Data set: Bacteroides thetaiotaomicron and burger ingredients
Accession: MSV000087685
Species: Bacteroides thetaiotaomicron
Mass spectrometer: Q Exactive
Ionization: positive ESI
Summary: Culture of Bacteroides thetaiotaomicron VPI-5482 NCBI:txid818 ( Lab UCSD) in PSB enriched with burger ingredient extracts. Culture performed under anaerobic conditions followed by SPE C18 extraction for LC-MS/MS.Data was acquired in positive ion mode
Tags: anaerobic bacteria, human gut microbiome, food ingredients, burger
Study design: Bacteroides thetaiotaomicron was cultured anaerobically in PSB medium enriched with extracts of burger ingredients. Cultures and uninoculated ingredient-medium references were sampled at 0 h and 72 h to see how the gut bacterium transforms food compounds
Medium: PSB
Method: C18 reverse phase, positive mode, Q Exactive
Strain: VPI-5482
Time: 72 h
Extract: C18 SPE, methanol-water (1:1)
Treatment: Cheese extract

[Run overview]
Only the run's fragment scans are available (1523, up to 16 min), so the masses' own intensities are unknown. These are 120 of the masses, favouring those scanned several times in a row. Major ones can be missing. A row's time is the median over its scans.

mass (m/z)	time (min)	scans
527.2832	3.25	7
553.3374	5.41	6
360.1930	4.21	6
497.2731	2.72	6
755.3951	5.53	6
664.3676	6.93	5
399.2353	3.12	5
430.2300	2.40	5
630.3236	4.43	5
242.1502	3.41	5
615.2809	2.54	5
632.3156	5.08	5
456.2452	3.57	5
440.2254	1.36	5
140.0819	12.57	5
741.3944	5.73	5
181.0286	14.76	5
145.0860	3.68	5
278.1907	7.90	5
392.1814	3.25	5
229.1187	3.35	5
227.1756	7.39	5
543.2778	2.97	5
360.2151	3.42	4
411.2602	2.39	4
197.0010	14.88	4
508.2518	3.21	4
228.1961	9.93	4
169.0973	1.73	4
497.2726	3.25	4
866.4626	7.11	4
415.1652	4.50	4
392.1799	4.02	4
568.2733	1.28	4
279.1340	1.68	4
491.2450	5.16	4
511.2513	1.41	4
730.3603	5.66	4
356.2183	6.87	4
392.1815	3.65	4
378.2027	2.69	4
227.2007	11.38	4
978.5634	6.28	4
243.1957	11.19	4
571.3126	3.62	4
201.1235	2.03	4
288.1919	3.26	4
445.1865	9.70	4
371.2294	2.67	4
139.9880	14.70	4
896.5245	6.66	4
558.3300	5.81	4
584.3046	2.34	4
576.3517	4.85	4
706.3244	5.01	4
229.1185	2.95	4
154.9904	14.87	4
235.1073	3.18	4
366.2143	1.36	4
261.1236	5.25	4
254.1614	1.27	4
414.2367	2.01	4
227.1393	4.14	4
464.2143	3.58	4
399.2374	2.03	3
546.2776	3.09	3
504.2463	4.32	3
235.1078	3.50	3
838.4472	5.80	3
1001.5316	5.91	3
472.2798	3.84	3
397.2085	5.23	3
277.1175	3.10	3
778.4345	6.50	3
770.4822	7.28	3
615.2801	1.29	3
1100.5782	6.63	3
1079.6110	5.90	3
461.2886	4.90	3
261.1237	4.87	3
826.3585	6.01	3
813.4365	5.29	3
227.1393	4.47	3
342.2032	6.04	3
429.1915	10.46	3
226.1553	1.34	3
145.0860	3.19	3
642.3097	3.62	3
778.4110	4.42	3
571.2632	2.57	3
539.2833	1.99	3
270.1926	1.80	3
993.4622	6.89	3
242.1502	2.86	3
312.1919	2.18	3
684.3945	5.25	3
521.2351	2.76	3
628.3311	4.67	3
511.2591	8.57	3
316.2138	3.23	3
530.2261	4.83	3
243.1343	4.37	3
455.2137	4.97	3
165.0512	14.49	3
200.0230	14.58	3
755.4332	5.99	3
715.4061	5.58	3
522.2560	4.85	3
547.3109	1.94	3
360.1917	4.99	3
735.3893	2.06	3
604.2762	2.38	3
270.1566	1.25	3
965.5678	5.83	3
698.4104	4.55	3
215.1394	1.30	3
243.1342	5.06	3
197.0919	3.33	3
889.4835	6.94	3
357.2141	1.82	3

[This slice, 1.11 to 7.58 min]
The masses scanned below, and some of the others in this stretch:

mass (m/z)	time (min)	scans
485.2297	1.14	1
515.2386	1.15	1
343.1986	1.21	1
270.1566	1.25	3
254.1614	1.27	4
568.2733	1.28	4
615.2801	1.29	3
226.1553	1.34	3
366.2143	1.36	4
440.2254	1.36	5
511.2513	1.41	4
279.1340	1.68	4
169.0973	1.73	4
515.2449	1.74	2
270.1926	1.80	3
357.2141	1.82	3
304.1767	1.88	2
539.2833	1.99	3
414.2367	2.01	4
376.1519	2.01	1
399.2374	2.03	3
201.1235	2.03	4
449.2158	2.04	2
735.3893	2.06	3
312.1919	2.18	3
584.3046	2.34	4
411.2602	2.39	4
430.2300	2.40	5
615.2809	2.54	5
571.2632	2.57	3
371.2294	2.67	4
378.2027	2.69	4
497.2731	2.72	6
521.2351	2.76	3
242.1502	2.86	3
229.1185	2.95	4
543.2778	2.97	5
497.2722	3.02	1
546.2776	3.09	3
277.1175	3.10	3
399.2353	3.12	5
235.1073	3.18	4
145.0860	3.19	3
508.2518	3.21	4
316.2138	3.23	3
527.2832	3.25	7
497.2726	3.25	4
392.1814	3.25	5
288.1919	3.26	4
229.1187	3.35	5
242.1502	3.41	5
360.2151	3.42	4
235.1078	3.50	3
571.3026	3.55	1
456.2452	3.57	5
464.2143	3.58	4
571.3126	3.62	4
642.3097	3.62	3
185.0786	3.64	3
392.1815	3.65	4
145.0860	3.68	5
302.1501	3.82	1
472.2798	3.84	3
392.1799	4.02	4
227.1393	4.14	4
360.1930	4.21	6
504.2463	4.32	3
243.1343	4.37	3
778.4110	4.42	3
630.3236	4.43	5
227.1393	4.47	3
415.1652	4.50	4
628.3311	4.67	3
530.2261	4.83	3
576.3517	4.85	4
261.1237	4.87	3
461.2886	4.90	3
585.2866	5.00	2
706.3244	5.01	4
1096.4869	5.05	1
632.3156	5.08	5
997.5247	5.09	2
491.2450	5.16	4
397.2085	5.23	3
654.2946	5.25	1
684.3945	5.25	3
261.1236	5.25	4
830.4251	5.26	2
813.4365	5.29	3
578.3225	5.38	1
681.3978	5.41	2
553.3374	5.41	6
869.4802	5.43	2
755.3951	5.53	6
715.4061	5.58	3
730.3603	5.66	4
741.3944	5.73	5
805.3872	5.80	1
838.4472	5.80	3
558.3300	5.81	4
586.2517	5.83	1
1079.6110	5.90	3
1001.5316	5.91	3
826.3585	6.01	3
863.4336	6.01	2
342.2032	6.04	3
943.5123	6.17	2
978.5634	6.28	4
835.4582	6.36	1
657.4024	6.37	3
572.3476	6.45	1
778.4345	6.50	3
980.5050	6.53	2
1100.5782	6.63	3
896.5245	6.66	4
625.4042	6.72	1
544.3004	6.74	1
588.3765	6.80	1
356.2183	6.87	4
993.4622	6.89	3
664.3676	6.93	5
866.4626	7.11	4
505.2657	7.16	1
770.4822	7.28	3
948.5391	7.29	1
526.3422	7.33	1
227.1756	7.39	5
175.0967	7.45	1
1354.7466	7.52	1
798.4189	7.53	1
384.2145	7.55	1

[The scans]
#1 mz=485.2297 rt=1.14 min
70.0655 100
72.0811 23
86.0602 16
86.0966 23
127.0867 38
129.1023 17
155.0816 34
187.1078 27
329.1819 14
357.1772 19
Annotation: Small ions: 155.0816 C7H11N2O2+, 129.1023 C6H13N2O+, 127.0867 C6H11N2O+, 86.0966 C5H12N+, 86.0602 C4H8NO+, 72.0811 C4H10N+, 70.0655 C4H8N+. Possible markers: 86.0966 (leucine or isoleucine immonium), 70.0655 (proline immonium). No confident formula. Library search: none.

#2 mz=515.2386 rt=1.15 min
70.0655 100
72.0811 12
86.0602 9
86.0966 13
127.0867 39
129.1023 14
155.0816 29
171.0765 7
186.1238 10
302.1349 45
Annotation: Small ions: 171.0765 C7H11N2O3+, 155.0816 C7H11N2O2+, 129.1023 C6H13N2O+, 127.0867 C6H11N2O+, 86.0966 C5H12N+, 86.0602 C4H8NO+, 72.0811 C4H10N+, 70.0655 C4H8N+. Possible markers: 70.0655 (proline immonium). No confident formula. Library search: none.

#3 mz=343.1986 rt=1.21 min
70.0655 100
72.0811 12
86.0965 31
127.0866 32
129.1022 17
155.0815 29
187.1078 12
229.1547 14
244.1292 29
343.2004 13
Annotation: C15H27N4O5+; most likely C15H26N4O5 as [M+H]+. No structure assigned.
Peak formulas, by exact mass:
  70.0655 = C4H8N+
  72.0811 = C4H10N+
  86.0965 = C5H12N+
  127.0866 = C6H11N2O+
  129.1022 = C6H13N2O+
  155.0815 = C7H11N2O2+ loss of C8H16N2O3
  187.1078 = C8H15N2O3+ loss of C7H12N2O2
  229.1547 = C11H21N2O3+ loss of C4H6N2O2
  244.1292 = C10H18N3O4+ loss of C5H9NO
  343.2004 = C15H27N4O5+ (precursor)

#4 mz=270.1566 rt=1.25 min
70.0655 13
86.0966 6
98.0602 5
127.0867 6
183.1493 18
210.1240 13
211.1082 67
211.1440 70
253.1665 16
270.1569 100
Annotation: C11H20N5O3+; most likely C11H19N5O3 as [M+H]+. No structure assigned. Likely class: Carboxylic acids and derivatives.
Peak formulas, by exact mass:
  70.0655 = C4H8N+
  86.0966 = C5H12N+ loss of C6H8N4O3
  98.0602 = C5H8NO+ loss of C6H12N4O2
  127.0867 = C6H11N2O+ loss of C5H9N3O2
  183.1493 = C10H19N2O+ loss of CHN3O2
  210.1240 = C10H16N3O2+ loss of CH4N2O
  211.1082 = C10H15N2O3+ loss of CH5N3
  270.1569 = C11H20N5O3+ (precursor)
Candidates for C11H19N5O3 [M+H]+, with the chance of each:
  0.17 N=C(N)NCCCC1NC(=O)C2CC(O)CN2C1=O (in silico)
  0.83 other

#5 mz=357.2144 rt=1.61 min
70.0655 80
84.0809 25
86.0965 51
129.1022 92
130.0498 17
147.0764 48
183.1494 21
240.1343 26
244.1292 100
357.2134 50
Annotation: C16H29N4O5+; most likely C16H28N4O5 as [M+H]+. No structure assigned.
Peak formulas, by exact mass:
  70.0655 = C4H8N+
  84.0809 = C5H10N+
  86.0965 = C5H12N+
  129.1022 = C6H13N2O+
  130.0498 = C5H8NO3+
  147.0764 = C5H11N2O3+
  183.1494 = C10H19N2O+ loss of C6H10N2O4
  240.1343 = C11H18N3O3+ loss of C5H11NO2
  244.1292 = C10H18N3O4+ loss of C6H11NO
  357.2134 = C16H29N4O5+ (precursor)
Candidates for C16H28N4O5 [M+H]+, with the chance of each:
  0.15 Leu-Pro-Gln, CC(C)CC(N)C(=O)N1CCCC1C(=O)NC(CCC(N)=O)C(=O)O
  0.12 Ile-Pro-Gln, CCC(C)C(N)C(=O)N1CCCC1C(=O)NC(CCC(N)=O)C(=O)O
  0.73 other

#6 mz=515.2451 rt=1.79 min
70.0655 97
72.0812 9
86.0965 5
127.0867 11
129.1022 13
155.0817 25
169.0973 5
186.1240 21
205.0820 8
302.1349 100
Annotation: C21H35N6O9+; most likely C21H34N6O9 as [M+H]+. No structure assigned. This scan alone may not settle the call.
Peak formulas, by exact mass:
  70.0655 = C4H8N+
  72.0812 = C4H10N+
  86.0965 = C5H12N+
  127.0867 = C6H11N2O+
  129.1022 = C6H13N2O+
  155.0817 = C7H11N2O2+
  169.0973 = C8H13N2O2+
  186.1240 = C8H16N3O2+
  205.0820 = C7H13N2O5+
  302.1349 = C12H20N3O6+
Candidates for C21H34N6O9 [M+H]+, with the chance of each:
  0.15 CC(C)C(NC(=O)C(N)CC(N)=O)C(=O)N1CCCC1C(=O)NCC(=O)NC(CCC(=O)O)C(=O)O (in silico)
  0.85 other

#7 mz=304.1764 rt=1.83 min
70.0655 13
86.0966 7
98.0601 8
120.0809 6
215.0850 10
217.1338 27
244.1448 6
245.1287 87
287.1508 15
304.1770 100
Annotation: [M+H]+ of C15H21N5O2; probably N=C(N)NCCCC1NC(=O)C(Cc2ccccc2)NC1=O or a near isomer. Likely class: Carboxylic acids and derivatives.
Peak formulas, by exact mass:
  70.0655 = C4H8N+
  86.0966 = C5H12N+
  98.0601 = C5H8NO+
  120.0809 = C8H10N+ loss of C7H12N4O2
  217.1338 = C13H17N2O+ loss of C2H5N3O
  244.1448 = C14H18N3O+ loss of CH4N2O
  245.1287 = C14H17N2O2+ loss of CH5N3
  287.1508 = C15H19N4O2+ loss of NH3
  304.1770 = C15H22N5O2+ (precursor)

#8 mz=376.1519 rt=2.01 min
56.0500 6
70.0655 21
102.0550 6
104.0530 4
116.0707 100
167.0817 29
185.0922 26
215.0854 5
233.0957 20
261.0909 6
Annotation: Small ions: 167.0817 C8H11N2O2+, 116.0707 C5H10NO2+, 102.0550 C4H8NO2+, 70.0655 C4H8N+, 56.0500 C3H6N+. Possible markers: 70.0655 (proline immonium). No confident formula. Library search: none.

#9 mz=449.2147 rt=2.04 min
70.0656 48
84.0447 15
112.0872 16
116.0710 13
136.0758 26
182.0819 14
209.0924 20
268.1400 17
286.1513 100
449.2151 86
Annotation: Small ions: 136.0758 C8H10NO+, 116.0710 C5H10NO2+, 112.0872 C5H10N3+, 84.0447 C4H6NO+, 70.0656 C4H8N+. Possible markers: 136.0758 (tyrosine immonium), 84.0447 (glutamate or glutamine fragment), 70.0656 (proline immonium). Tentative formulas, best first: C20H29N6O6+, score 0.26. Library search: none.

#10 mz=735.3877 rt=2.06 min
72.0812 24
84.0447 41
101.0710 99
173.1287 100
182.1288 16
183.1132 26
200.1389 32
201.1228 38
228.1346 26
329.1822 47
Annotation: C30H55N8O13+; most likely C30H54N8O13 as [M+H]+. No structure assigned.
Peak formulas, by exact mass:
  72.0812 = C4H10N+
  84.0447 = C4H6NO+
  101.0710 = C4H9N2O+
  173.1287 = C8H17N2O2+
  182.1288 = C9H16N3O+
  183.1132 = C9H15N2O2+
  200.1389 = C9H18N3O2+
  201.1228 = C9H17N2O3+
  228.1346 = C10H18N3O3+
  329.1822 = C14H25N4O5+

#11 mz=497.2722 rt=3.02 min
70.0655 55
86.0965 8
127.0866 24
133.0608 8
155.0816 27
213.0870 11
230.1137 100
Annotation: Tentatively CCC(C)C(NC(=O)C1CCCN1C(=O)CN)C(=O)N1CCCC1C(=O)NC(CC(N)=O)C(=O)O or a related isomer (C22H36N6O7, [M+H]+). Likely class: Polypeptides.
Peak formulas, by exact mass:
  70.0655 = C4H8N+
  86.0965 = C5H12N+
  127.0866 = C6H11N2O+
  133.0608 = C4H9N2O3+
  155.0816 = C7H11N2O2+
  213.0870 = C9H13N2O4+
  230.1137 = C9H16N3O4+
Candidates for C22H36N6O7 [M+H]+, with the chance of each:
  0.20 CCC(C)C(NC(=O)C1CCCN1C(=O)CN)C(=O)N1CCCC1C(=O)NC(CC(N)=O)C(=O)O
  0.06 CC(C)CC(NC(=O)C1CCCN1C(=O)CN)C(=O)N1CCCC1C(=O)NC(CC(N)=O)C(=O)O (in silico)
  0.74 other

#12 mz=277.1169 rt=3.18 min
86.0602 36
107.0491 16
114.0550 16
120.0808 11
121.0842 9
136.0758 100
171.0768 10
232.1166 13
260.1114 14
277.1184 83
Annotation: Small ions: 171.0768 C7H11N2O3+, 136.0758 C8H10NO+, 120.0808 C8H10N+, 114.0550 C5H8NO2+, 107.0491 C7H7O+, 86.0602 C4H8NO+. Possible markers: 136.0758 (tyrosine immonium). No confident formula. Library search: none.

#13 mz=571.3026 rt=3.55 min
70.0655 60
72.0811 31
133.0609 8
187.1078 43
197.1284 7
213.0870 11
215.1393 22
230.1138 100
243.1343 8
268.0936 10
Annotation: Small ions: 72.0811 C4H10N+, 70.0655 C4H8N+. Possible markers: 70.0655 (proline immonium). No confident formula. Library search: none.

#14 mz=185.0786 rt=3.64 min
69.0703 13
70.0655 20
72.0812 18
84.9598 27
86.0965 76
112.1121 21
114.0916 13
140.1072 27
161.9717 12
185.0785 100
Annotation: Small ions: 69.0703 C5H9+. No confident formula. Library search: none.

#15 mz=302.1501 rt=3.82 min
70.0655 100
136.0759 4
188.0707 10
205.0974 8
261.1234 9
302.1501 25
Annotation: [M+H]+ of C16H19N3O3; probably prolyltryptophan, O=C(O)C(Cc1c[nH]c2ccccc12)NC(=O)C1CCCN1 or a near isomer. Likely class: Carboxylic acids and derivatives.
Peak formulas, by exact mass:
  70.0655 = C4H8N+
  136.0759 = C8H10NO+ loss of C8H10N2O2
  188.0707 = C11H10NO2+ loss of C5H10N2O
  205.0974 = C11H13N2O2+ loss of C5H7NO
  261.1234 = C14H17N2O3+ loss of C2H3N
  302.1501 = C16H20N3O3+ (precursor)

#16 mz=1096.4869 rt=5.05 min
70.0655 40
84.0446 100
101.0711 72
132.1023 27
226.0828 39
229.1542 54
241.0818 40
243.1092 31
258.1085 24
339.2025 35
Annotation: Small ions: 132.1023 C6H14NO2+, 101.0711 C4H9N2O+, 84.0446 C4H6NO+, 70.0655 C4H8N+. Possible markers: 84.0446 (glutamate or glutamine fragment), 70.0655 (proline immonium). No confident formula. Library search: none.

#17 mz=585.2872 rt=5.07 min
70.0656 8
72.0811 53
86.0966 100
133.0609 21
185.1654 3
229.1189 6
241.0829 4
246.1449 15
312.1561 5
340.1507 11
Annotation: Small ions: 86.0966 C5H12N+, 72.0811 C4H10N+, 70.0656 C4H8N+. Possible markers: 86.0966 (leucine or isoleucine immonium). No confident formula. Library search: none.

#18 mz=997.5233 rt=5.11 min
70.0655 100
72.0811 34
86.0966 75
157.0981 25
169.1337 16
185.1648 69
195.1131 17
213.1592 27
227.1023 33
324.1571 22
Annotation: C44H73N10O16+; most likely C44H72N10O16 as [M+H]+. No structure assigned.
Peak formulas, by exact mass:
  70.0655 = C4H8N+
  72.0811 = C4H10N+
  86.0966 = C5H12N+
  157.0981 = C7H13N2O2+
  169.1337 = C9H17N2O+
  185.1648 = C10H21N2O+
  195.1131 = C10H15N2O2+
  213.1592 = C11H21N2O2+
  227.1023 = C10H15N2O4+
  324.1571 = C16H18N7O+

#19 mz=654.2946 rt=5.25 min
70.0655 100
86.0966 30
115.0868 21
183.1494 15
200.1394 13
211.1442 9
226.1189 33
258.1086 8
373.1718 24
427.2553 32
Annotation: C27H45N5NaO12+; most likely C27H45N5O12 as [M+Na]+. No structure assigned. This ion alone may not settle the call.
Peak formulas, by exact mass:
  70.0655 = C4H8N+
  86.0966 = C5H12N+
  115.0868 = C5H11N2O+
  183.1494 = C10H19N2O+
  200.1394 = C9H18N3O2+
  211.1442 = C11H19N2O2+
  226.1189 = C10H16N3O3+
  258.1086 = C10H16N3O5+

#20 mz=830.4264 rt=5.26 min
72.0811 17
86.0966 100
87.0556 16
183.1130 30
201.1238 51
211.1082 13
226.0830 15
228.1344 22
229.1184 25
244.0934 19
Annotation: Tentative composition C35H60N9O14+.
Peak formulas, by exact mass:
  72.0811 = C4H10N+
  86.0966 = C5H12N+
  87.0556 = C3H7N2O+
  183.1130 = C9H15N2O2+
  201.1238 = C9H17N2O3+
  211.1082 = C10H15N2O3+
  228.1344 = C10H18N3O3+
  229.1184 = C10H17N2O4+

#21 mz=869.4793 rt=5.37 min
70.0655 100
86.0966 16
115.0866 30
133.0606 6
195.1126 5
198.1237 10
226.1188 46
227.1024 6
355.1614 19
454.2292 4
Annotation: Small ions: 115.0866 C5H11N2O+, 86.0966 C5H12N+, 70.0655 C4H8N+. Possible markers: 86.0966 (leucine or isoleucine immonium), 70.0655 (proline immonium). No confident formula. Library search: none.

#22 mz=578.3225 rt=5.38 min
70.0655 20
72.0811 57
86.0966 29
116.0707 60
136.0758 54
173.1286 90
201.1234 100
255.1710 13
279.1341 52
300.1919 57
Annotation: Small ions: 173.1286 C8H17N2O2+, 136.0758 C8H10NO+, 116.0707 C5H10NO2+, 86.0966 C5H12N+, 72.0811 C4H10N+, 70.0655 C4H8N+. Possible markers: 136.0758 (tyrosine immonium), 86.0966 (leucine or isoleucine immonium), 70.0655 (proline immonium). Tentative formulas, best first: C33H44N3O6+, score 0.26. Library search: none.

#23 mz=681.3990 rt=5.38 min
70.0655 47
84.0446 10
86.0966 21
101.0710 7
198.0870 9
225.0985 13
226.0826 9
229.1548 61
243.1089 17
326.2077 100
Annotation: Small ions: 101.0710 C4H9N2O+, 86.0966 C5H12N+, 84.0446 C4H6NO+, 70.0655 C4H8N+. Possible markers: 86.0966 (leucine or isoleucine immonium), 70.0655 (proline immonium). No confident formula. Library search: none.

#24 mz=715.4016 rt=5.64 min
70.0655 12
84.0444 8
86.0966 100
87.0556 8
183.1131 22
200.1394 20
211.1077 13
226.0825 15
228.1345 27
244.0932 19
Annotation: C31H55N8O11+; most likely C31H54N8O11 as [M+H]+. No structure assigned.
Peak formulas, by exact mass:
  70.0655 = C4H8N+
  84.0444 = C4H6NO+
  86.0966 = C5H12N+
  87.0556 = C3H7N2O+
  183.1131 = C9H15N2O2+
  200.1394 = C9H18N3O2+
  211.1077 = C10H15N2O3+
  226.0825 = C9H12N3O4+
  228.1345 = C10H18N3O3+
  244.0932 = C9H14N3O5+

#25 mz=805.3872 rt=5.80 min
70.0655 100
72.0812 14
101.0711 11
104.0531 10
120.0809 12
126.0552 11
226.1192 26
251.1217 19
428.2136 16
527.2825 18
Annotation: Small ions: 126.0552 C6H8NO2+, 120.0809 C8H10N+, 101.0711 C4H9N2O+, 72.0812 C4H10N+, 70.0655 C4H8N+. Possible markers: 70.0655 (proline immonium). No confident formula. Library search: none.

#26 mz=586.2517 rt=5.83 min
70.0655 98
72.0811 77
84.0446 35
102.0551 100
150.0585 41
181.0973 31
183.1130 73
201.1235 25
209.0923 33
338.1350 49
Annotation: Tentative composition C25H40N5O9S+.
Peak formulas, by exact mass:
  70.0655 = C4H8N+
  72.0811 = C4H10N+
  84.0446 = C4H6NO+
  102.0551 = C4H8NO2+
  150.0585 = C5H12NO2S+
  181.0973 = C9H13N2O2+
  183.1130 = C9H15N2O2+
  201.1235 = C9H17N2O3+
  209.0923 = C10H13N2O3+
  338.1350 = C15H20N3O6+
Candidates for C25H39N5O9S [M+H]+, with the chance of each:
  0.10 CSCCC(NC(=O)C(NC(=O)C(CCC(=O)O)NC(=O)C1CCCN1C(=O)C1CCC(=O)N1)C(C)C)C(=O)O (in silico)
  0.90 other

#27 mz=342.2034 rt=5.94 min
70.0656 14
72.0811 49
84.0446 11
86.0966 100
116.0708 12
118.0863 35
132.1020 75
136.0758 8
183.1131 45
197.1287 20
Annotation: C16H28N3O5+; most likely C16H27N3O5 as [M+H]+. No structure assigned. Likely class: Carboxylic acids and derivatives.
Peak formulas, by exact mass:
  70.0656 = C4H8N+
  72.0811 = C4H10N+
  84.0446 = C4H6NO+
  86.0966 = C5H12N+
  116.0708 = C5H10NO2+
  118.0863 = C5H12NO2+
  132.1020 = C6H14NO2+
  136.0758 = C8H10NO+
  183.1131 = C9H15N2O2+ loss of C7H13NO3
  197.1287 = C10H17N2O2+ loss of C6H11NO3
Candidates for C16H27N3O5 [M+H]+, with the chance of each:
  0.09 CC(C)CC(NC(=O)C(NC(=O)C1CCC(=O)N1)C(C)C)C(=O)O (in silico)
  0.04 CCC(C)C(NC(=O)C(NC(=O)C1CCC(=O)N1)C(C)C)C(=O)O (in silico)
  0.87 other

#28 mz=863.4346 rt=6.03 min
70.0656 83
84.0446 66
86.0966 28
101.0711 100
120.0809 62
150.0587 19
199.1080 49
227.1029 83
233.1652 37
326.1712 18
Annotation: Small ions: 120.0809 C8H10N+, 101.0711 C4H9N2O+, 86.0966 C5H12N+, 84.0446 C4H6NO+, 70.0656 C4H8N+. Possible markers: 120.0809 (phenylalanine immonium), 86.0966 (leucine or isoleucine immonium), 84.0446 (glutamate or glutamine fragment). No confident formula. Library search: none.

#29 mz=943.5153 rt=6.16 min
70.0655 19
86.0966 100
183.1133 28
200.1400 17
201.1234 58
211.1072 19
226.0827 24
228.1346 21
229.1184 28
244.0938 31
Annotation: Tentative composition C41H71N10O15+.
Peak formulas, by exact mass:
  70.0655 = C4H8N+
  86.0966 = C5H12N+
  183.1133 = C9H15N2O2+
  200.1400 = C9H18N3O2+
  201.1234 = C9H17N2O3+
  211.1072 = C10H15N2O3+
  226.0827 = C9H12N3O4+
  228.1346 = C10H18N3O3+
  229.1184 = C10H17N2O4+

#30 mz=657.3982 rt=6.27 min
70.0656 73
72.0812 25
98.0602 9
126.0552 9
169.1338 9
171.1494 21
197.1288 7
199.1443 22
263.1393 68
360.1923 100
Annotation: Tentatively CC(C)C(N)C(=O)NC(C(=O)NC(C(=O)N1CCCC1C(=O)N1CCCC1C(=O)NC(Cc1ccccc1)C(=O)O)C(C)C)C(C)C or a related isomer (C34H52N6O7, [M+H]+). Likely class: Polypeptides.
Peak formulas, by exact mass:
  70.0656 = C4H8N+
  72.0812 = C4H10N+
  98.0602 = C5H8NO+
  126.0552 = C6H8NO2+
  169.1338 = C9H17N2O+
  171.1494 = C9H19N2O+
  197.1288 = C10H17N2O2+
  199.1443 = C10H19N2O2+
  263.1393 = C14H19N2O3+
  360.1923 = C19H26N3O4+

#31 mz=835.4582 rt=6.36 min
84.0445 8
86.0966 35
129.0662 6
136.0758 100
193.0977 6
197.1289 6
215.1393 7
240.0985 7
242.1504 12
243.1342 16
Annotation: Tentative composition C39H63N8O12+.
Peak formulas, by exact mass:
  84.0445 = C4H6NO+
  86.0966 = C5H12N+
  129.0662 = C5H9N2O2+
  136.0758 = C8H10NO+
  193.0977 = C10H13N2O2+
  197.1289 = C10H17N2O2+
  215.1393 = C10H19N2O3+
  242.1504 = C11H20N3O3+
  243.1342 = C11H19N2O4+

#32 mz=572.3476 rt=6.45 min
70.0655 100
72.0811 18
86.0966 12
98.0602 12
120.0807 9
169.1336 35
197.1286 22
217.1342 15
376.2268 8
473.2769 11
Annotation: Tentatively CC(C)CC(NC(=O)C(Cc1ccccc1)NC(=O)C1CCCN1C(=O)C1CCCN1C(=O)C(N)C(C)C)C(=O)O or a related isomer (C30H45N5O6, [M+H]+). Likely class: Polypeptides.
Peak formulas, by exact mass:
  70.0655 = C4H8N+
  72.0811 = C4H10N+
  86.0966 = C5H12N+
  98.0602 = C5H8NO+
  120.0807 = C8H10N+
  169.1336 = C9H17N2O+
  197.1286 = C10H17N2O2+
  217.1342 = C13H17N2O+
  376.2268 = C25H30NO2+ loss of C5H16N4O4
  473.2769 = C25H37N4O5+ loss of C5H9NO

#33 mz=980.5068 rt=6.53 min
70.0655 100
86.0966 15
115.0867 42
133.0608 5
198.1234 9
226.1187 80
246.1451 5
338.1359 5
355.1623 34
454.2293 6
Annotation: Small ions: 115.0867 C5H11N2O+, 86.0966 C5H12N+, 70.0655 C4H8N+. Possible markers: 86.0966 (leucine or isoleucine immonium), 70.0655 (proline immonium). No confident formula. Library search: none.

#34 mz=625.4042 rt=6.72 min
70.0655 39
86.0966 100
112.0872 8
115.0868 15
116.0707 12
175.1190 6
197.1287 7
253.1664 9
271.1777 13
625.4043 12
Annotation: C29H53N8O7+; most likely C29H52N8O7 as [M+H]+. No structure assigned.
Peak formulas, by exact mass:
  70.0655 = C4H8N+
  86.0966 = C5H12N+
  112.0872 = C5H10N3+
  115.0868 = C5H11N2O+
  116.0707 = C5H10NO2+
  175.1190 = C6H15N4O2+
  197.1287 = C10H17N2O2+
  253.1664 = C12H21N4O2+
  625.4043 = C29H53N8O7+ (precursor)

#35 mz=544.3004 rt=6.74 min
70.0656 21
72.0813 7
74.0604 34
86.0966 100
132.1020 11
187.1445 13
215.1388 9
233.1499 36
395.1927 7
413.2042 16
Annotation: Small ions: 132.1020 C6H14NO2+, 86.0966 C5H12N+, 74.0604 C3H8NO+, 72.0813 C4H10N+, 70.0656 C4H8N+. Possible markers: 86.0966 (leucine or isoleucine immonium), 70.0656 (proline immonium). No confident formula. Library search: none.

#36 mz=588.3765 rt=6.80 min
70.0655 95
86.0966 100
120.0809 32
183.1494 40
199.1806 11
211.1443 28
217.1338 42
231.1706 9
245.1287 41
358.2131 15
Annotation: Tentatively CCC(C)C(NC(=O)C1CCCN1C(=O)C(N)Cc1ccccc1)C(=O)NC(CC(C)C)C(=O)NC(C(=O)O)C(C)C or a related isomer (C31H49N5O6, [M+H]+). Likely class: Polypeptides.
Peak formulas, by exact mass:
  70.0655 = C4H8N+
  86.0966 = C5H12N+
  120.0809 = C8H10N+
  183.1494 = C10H19N2O+
  199.1806 = C11H23N2O+
  211.1443 = C11H19N2O2+
  217.1338 = C13H17N2O+
  231.1706 = C11H23N2O3+
  245.1287 = C14H17N2O2+
  358.2131 = C20H28N3O3+

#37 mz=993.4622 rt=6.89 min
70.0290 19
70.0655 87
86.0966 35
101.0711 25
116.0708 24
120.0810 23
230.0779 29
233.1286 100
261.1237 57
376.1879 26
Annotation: Small ions: 120.0810 C8H10N+, 116.0708 C5H10NO2+, 101.0711 C4H9N2O+, 86.0966 C5H12N+, 70.0655 C4H8N+, 70.0290 C3H4NO+. Possible markers: 120.0810 (phenylalanine immonium), 70.0655 (proline immonium). No confident formula. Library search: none.

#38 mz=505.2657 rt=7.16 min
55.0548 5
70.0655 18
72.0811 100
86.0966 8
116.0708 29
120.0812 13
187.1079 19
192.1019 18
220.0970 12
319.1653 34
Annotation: Small ions: 120.0812 C8H10N+, 116.0708 C5H10NO2+, 86.0966 C5H12N+, 72.0811 C4H10N+, 70.0655 C4H8N+. Possible markers: 70.0655 (proline immonium). Tentative formulas, best first: C25H37N4O7+, score 0.14. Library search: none.

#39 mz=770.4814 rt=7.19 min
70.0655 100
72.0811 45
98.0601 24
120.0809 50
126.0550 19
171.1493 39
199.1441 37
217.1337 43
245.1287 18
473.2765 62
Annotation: C40H64N7O8+; most likely C40H63N7O8 as [M+H]+. No structure assigned.
Peak formulas, by exact mass:
  70.0655 = C4H8N+
  72.0811 = C4H10N+
  98.0601 = C5H8NO+
  120.0809 = C8H10N+
  126.0550 = C6H8NO2+
  171.1493 = C9H19N2O+
  199.1441 = C10H19N2O2+
  217.1337 = C13H17N2O+
  245.1287 = C14H17N2O2+
  473.2765 = C25H37N4O5+
Candidates for C40H63N7O8 [M+H]+, with the chance of each:
  0.13 CC(C)CC(NC(=O)C(Cc1ccccc1)NC(=O)C1CCCN1C(=O)C1CCCN1C(=O)C(NC(=O)C(NC(=O)C(N)C(C)C)C(C)C)C(C)C)C(=O)O (in silico)
  0.03 CCC(C)C(NC(=O)C(Cc1ccccc1)NC(=O)C1CCCN1C(=O)C1CCCN1C(=O)C(NC(=O)C(NC(=O)C(N)C(C)C)C(C)C)C(C)C)C(=O)O (in silico)
  0.84 other

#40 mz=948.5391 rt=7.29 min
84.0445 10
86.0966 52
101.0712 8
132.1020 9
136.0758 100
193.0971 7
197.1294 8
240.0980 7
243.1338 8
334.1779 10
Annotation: Small ions: 136.0758 C8H10NO+, 132.1020 C6H14NO2+, 101.0712 C4H9N2O+, 86.0966 C5H12N+, 84.0445 C4H6NO+. Possible markers: 136.0758 (tyrosine immonium), 86.0966 (leucine or isoleucine immonium). No confident formula. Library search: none.

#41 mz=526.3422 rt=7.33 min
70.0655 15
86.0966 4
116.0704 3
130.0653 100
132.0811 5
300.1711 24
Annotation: Small ions: 130.0653 C9H8N+, 70.0655 C4H8N+. Possible markers: 130.0653 (indole methylene), 70.0655 (proline immonium). No confident formula. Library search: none.

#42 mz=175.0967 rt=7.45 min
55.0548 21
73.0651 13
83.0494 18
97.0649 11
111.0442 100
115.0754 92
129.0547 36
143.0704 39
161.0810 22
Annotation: [M+H]+ of C8H14O4, probably Dimethyl adipate, COC(=O)CCCCC(=O)OC. Likely class: Fatty Acyls.
Peak formulas, by exact mass:
  55.0548 = C4H7+ loss of C4H8O4
  73.0651 = C4H9O+ loss of C4H6O3
  83.0494 = C5H7O+ loss of C3H8O3
  97.0649 = C6H9O+ loss of C2H6O3
  111.0442 = C6H7O2+
  115.0754 = C6H11O2+ from *CCCCC(=O)OC
  129.0547 = C6H9O3+ loss of C2H6O
  143.0704 = C7H11O3+ loss of CH4O
  161.0810 = C7H13O4+ loss of CH2
Candidates for C8H14O4 [M+H]+, with the chance of each:
  0.76 Dimethyl adipate, COC(=O)CCCCC(=O)OC
  0.24 other

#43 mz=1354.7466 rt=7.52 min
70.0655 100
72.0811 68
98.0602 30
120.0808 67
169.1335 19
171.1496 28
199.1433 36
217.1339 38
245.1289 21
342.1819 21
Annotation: Small ions: 171.1496 C9H19N2O+, 169.1335 C9H17N2O+, 120.0808 C8H10N+, 98.0602 C5H8NO+, 72.0811 C4H10N+, 70.0655 C4H8N+. Possible markers: 120.0808 (phenylalanine immonium), 70.0655 (proline immonium). No confident formula. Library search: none.

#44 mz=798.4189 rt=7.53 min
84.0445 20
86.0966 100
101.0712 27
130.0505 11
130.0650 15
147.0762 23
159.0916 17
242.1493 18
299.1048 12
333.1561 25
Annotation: Tentative composition C43H56N7O8+.
Peak formulas, by exact mass:
  84.0445 = C4H6NO+
  86.0966 = C5H12N+
  101.0712 = C4H9N2O+
  130.0505 = C5H8NO3+
  130.0650 = C9H8N+
  147.0762 = C5H11N2O3+
  159.0916 = C10H11N2+
  242.1493 = C11H20N3O3+
  299.1048 = C17H11N6+
  333.1561 = C16H21N4O4+

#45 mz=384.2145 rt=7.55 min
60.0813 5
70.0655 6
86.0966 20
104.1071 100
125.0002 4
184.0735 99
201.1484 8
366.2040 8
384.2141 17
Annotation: Tentatively the lipid LPC 8:0 (C16H34NO7P, [M+H]+).
Peak formulas, by exact mass:
  60.0813 = C3H10N+
  70.0655 = C4H8N+
  86.0966 = C5H12N+
  104.1071 = C5H14NO+
  184.0735 = C5H15NO4P+
  201.1484 = C11H21O3+ loss of C5H14NO4P
  366.2040 = C16H33NO6P+ loss of H2O
  384.2141 = C16H35NO7P+ (precursor)

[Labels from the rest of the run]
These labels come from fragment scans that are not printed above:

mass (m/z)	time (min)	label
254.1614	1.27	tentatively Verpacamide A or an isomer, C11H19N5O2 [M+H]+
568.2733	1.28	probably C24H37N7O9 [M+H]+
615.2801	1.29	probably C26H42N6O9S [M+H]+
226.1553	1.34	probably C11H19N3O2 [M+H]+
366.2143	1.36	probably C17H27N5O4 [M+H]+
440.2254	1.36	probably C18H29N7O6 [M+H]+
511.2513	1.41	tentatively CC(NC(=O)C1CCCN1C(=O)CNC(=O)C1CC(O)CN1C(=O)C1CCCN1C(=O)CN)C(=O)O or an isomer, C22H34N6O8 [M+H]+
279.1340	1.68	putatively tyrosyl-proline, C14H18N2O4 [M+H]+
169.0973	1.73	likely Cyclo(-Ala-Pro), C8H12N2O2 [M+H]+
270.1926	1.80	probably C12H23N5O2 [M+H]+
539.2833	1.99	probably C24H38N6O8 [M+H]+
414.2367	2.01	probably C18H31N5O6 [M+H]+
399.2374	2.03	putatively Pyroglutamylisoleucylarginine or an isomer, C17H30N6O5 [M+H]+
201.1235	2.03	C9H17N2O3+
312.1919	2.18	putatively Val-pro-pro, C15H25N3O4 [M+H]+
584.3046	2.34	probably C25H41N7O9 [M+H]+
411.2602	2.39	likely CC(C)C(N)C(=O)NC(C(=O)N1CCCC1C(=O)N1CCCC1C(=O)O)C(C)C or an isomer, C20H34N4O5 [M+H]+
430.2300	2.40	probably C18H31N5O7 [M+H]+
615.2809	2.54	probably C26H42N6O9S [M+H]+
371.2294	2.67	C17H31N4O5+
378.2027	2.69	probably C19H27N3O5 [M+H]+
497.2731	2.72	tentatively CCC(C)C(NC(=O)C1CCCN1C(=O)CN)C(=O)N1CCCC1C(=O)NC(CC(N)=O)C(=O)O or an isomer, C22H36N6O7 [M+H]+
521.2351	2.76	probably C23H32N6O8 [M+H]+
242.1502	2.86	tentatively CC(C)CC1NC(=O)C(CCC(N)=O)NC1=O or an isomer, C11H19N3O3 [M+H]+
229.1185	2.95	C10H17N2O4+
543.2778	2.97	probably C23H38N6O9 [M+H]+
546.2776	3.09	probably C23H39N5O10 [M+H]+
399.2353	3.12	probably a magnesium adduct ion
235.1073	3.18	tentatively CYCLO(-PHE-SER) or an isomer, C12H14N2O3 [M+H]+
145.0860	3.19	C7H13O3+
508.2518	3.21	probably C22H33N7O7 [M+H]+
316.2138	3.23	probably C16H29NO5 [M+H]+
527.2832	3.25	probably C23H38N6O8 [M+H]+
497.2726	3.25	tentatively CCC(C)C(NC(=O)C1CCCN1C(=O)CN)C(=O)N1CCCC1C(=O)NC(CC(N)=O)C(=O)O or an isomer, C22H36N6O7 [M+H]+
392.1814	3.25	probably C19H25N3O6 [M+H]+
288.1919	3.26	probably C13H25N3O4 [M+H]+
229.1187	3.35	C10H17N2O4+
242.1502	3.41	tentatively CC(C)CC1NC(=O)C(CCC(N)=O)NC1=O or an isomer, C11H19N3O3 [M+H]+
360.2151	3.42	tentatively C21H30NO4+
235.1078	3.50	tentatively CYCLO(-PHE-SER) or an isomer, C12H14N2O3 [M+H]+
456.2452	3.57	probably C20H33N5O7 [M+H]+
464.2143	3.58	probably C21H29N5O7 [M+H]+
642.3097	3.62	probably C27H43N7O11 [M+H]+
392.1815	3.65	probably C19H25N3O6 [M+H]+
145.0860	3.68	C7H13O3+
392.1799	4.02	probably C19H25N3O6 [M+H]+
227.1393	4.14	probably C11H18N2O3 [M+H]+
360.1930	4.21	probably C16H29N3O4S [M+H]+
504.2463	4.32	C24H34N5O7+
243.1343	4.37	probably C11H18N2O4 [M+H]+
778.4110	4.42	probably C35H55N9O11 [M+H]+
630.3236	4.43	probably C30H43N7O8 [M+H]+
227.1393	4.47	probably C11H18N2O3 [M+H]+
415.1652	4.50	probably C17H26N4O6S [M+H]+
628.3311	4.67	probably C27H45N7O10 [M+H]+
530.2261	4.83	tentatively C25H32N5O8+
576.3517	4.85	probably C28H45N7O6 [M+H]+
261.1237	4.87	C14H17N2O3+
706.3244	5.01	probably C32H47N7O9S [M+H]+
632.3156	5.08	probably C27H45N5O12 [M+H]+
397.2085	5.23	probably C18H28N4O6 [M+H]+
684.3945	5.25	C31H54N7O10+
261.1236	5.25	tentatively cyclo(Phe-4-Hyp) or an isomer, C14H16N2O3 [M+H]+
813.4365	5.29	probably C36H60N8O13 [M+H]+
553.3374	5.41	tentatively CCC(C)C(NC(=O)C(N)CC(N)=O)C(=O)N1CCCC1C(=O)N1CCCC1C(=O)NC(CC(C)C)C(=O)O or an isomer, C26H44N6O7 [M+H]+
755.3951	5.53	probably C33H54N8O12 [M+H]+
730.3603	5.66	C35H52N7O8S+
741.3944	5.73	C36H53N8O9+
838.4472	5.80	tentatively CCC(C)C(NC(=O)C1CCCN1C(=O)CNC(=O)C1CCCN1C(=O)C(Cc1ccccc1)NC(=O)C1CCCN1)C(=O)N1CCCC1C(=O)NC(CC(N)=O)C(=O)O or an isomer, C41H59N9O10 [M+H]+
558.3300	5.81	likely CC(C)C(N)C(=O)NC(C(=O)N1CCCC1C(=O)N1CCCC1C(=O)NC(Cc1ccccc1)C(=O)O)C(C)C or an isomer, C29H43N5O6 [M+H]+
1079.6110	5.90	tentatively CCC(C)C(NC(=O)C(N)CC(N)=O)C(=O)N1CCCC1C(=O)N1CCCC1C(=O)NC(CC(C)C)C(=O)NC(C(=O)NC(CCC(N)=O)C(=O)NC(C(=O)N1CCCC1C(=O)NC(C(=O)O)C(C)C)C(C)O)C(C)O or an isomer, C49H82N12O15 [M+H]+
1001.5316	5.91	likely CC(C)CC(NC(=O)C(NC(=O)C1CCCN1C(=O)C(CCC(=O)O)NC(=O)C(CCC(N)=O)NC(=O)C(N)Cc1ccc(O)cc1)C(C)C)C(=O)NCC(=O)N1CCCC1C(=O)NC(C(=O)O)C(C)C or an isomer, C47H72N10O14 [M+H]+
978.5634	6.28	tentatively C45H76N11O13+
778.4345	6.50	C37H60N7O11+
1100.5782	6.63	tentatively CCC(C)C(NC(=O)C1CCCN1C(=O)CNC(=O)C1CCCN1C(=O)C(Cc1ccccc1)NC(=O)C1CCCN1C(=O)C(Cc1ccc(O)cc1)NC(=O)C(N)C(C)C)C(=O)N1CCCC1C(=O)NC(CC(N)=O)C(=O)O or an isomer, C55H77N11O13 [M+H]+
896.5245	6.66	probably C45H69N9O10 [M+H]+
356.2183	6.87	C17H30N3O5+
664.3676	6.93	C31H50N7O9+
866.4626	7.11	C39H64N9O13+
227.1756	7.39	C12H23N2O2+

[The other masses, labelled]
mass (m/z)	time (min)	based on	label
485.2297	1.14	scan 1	not assigned
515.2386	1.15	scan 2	not assigned
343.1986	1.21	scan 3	probably C15H26N4O5 [M+H]+
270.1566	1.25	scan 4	probably C11H19N5O3 [M+H]+
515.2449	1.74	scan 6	probably C21H34N6O9 [M+H]+
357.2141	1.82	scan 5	probably C16H28N4O5 [M+H]+
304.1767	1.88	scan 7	likely N=C(N)NCCCC1NC(=O)C(Cc2ccccc2)NC1=O or an isomer, C15H21N5O2 [M+H]+
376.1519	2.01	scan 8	not assigned
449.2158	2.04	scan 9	not assigned
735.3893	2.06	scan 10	probably C30H54N8O13 [M+H]+
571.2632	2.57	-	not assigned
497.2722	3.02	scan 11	tentatively CCC(C)C(NC(=O)C1CCCN1C(=O)CN)C(=O)N1CCCC1C(=O)NC(CC(N)=O)C(=O)O or an isomer, C22H36N6O7 [M+H]+
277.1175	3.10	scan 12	not assigned
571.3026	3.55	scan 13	not assigned
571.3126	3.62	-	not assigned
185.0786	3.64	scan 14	not assigned
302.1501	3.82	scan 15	likely prolyltryptophan or an isomer, C16H19N3O3 [M+H]+
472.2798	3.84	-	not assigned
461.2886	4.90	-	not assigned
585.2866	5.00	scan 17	not assigned
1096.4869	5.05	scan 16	not assigned
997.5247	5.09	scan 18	probably C44H72N10O16 [M+H]+
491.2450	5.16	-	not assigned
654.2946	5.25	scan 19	probably C27H45N5O12 [M+Na]+
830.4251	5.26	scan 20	tentatively C35H60N9O14+
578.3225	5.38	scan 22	not assigned
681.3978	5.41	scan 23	not assigned
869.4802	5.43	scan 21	not assigned
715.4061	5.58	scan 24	probably C31H54N8O11 [M+H]+
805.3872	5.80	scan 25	not assigned
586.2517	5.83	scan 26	tentatively C25H40N5O9S+
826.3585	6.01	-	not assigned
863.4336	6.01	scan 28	not assigned
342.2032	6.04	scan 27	probably C16H27N3O5 [M+H]+
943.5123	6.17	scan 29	tentatively C41H71N10O15+
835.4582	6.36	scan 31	tentatively C39H63N8O12+
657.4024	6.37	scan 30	tentatively CC(C)C(N)C(=O)NC(C(=O)NC(C(=O)N1CCCC1C(=O)N1CCCC1C(=O)NC(Cc1ccccc1)C(=O)O)C(C)C)C(C)C or an isomer, C34H52N6O7 [M+H]+
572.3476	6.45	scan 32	tentatively CC(C)CC(NC(=O)C(Cc1ccccc1)NC(=O)C1CCCN1C(=O)C1CCCN1C(=O)C(N)C(C)C)C(=O)O or an isomer, C30H45N5O6 [M+H]+
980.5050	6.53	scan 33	not assigned
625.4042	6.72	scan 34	probably C29H52N8O7 [M+H]+
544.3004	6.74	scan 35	not assigned
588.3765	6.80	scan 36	tentatively CCC(C)C(NC(=O)C1CCCN1C(=O)C(N)Cc1ccccc1)C(=O)NC(CC(C)C)C(=O)NC(C(=O)O)C(C)C or an isomer, C31H49N5O6 [M+H]+
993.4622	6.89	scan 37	not assigned
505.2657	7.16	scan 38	not assigned
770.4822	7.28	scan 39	probably C40H63N7O8 [M+H]+
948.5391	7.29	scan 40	not assigned
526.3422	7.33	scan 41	not assigned
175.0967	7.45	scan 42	likely Dimethyl adipate, C8H14O4 [M+H]+, usually a lab contaminant
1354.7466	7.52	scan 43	not assigned
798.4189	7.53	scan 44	tentatively C43H56N7O8+
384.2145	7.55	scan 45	tentatively LPC 8:0, C16H34NO7P [M+H]+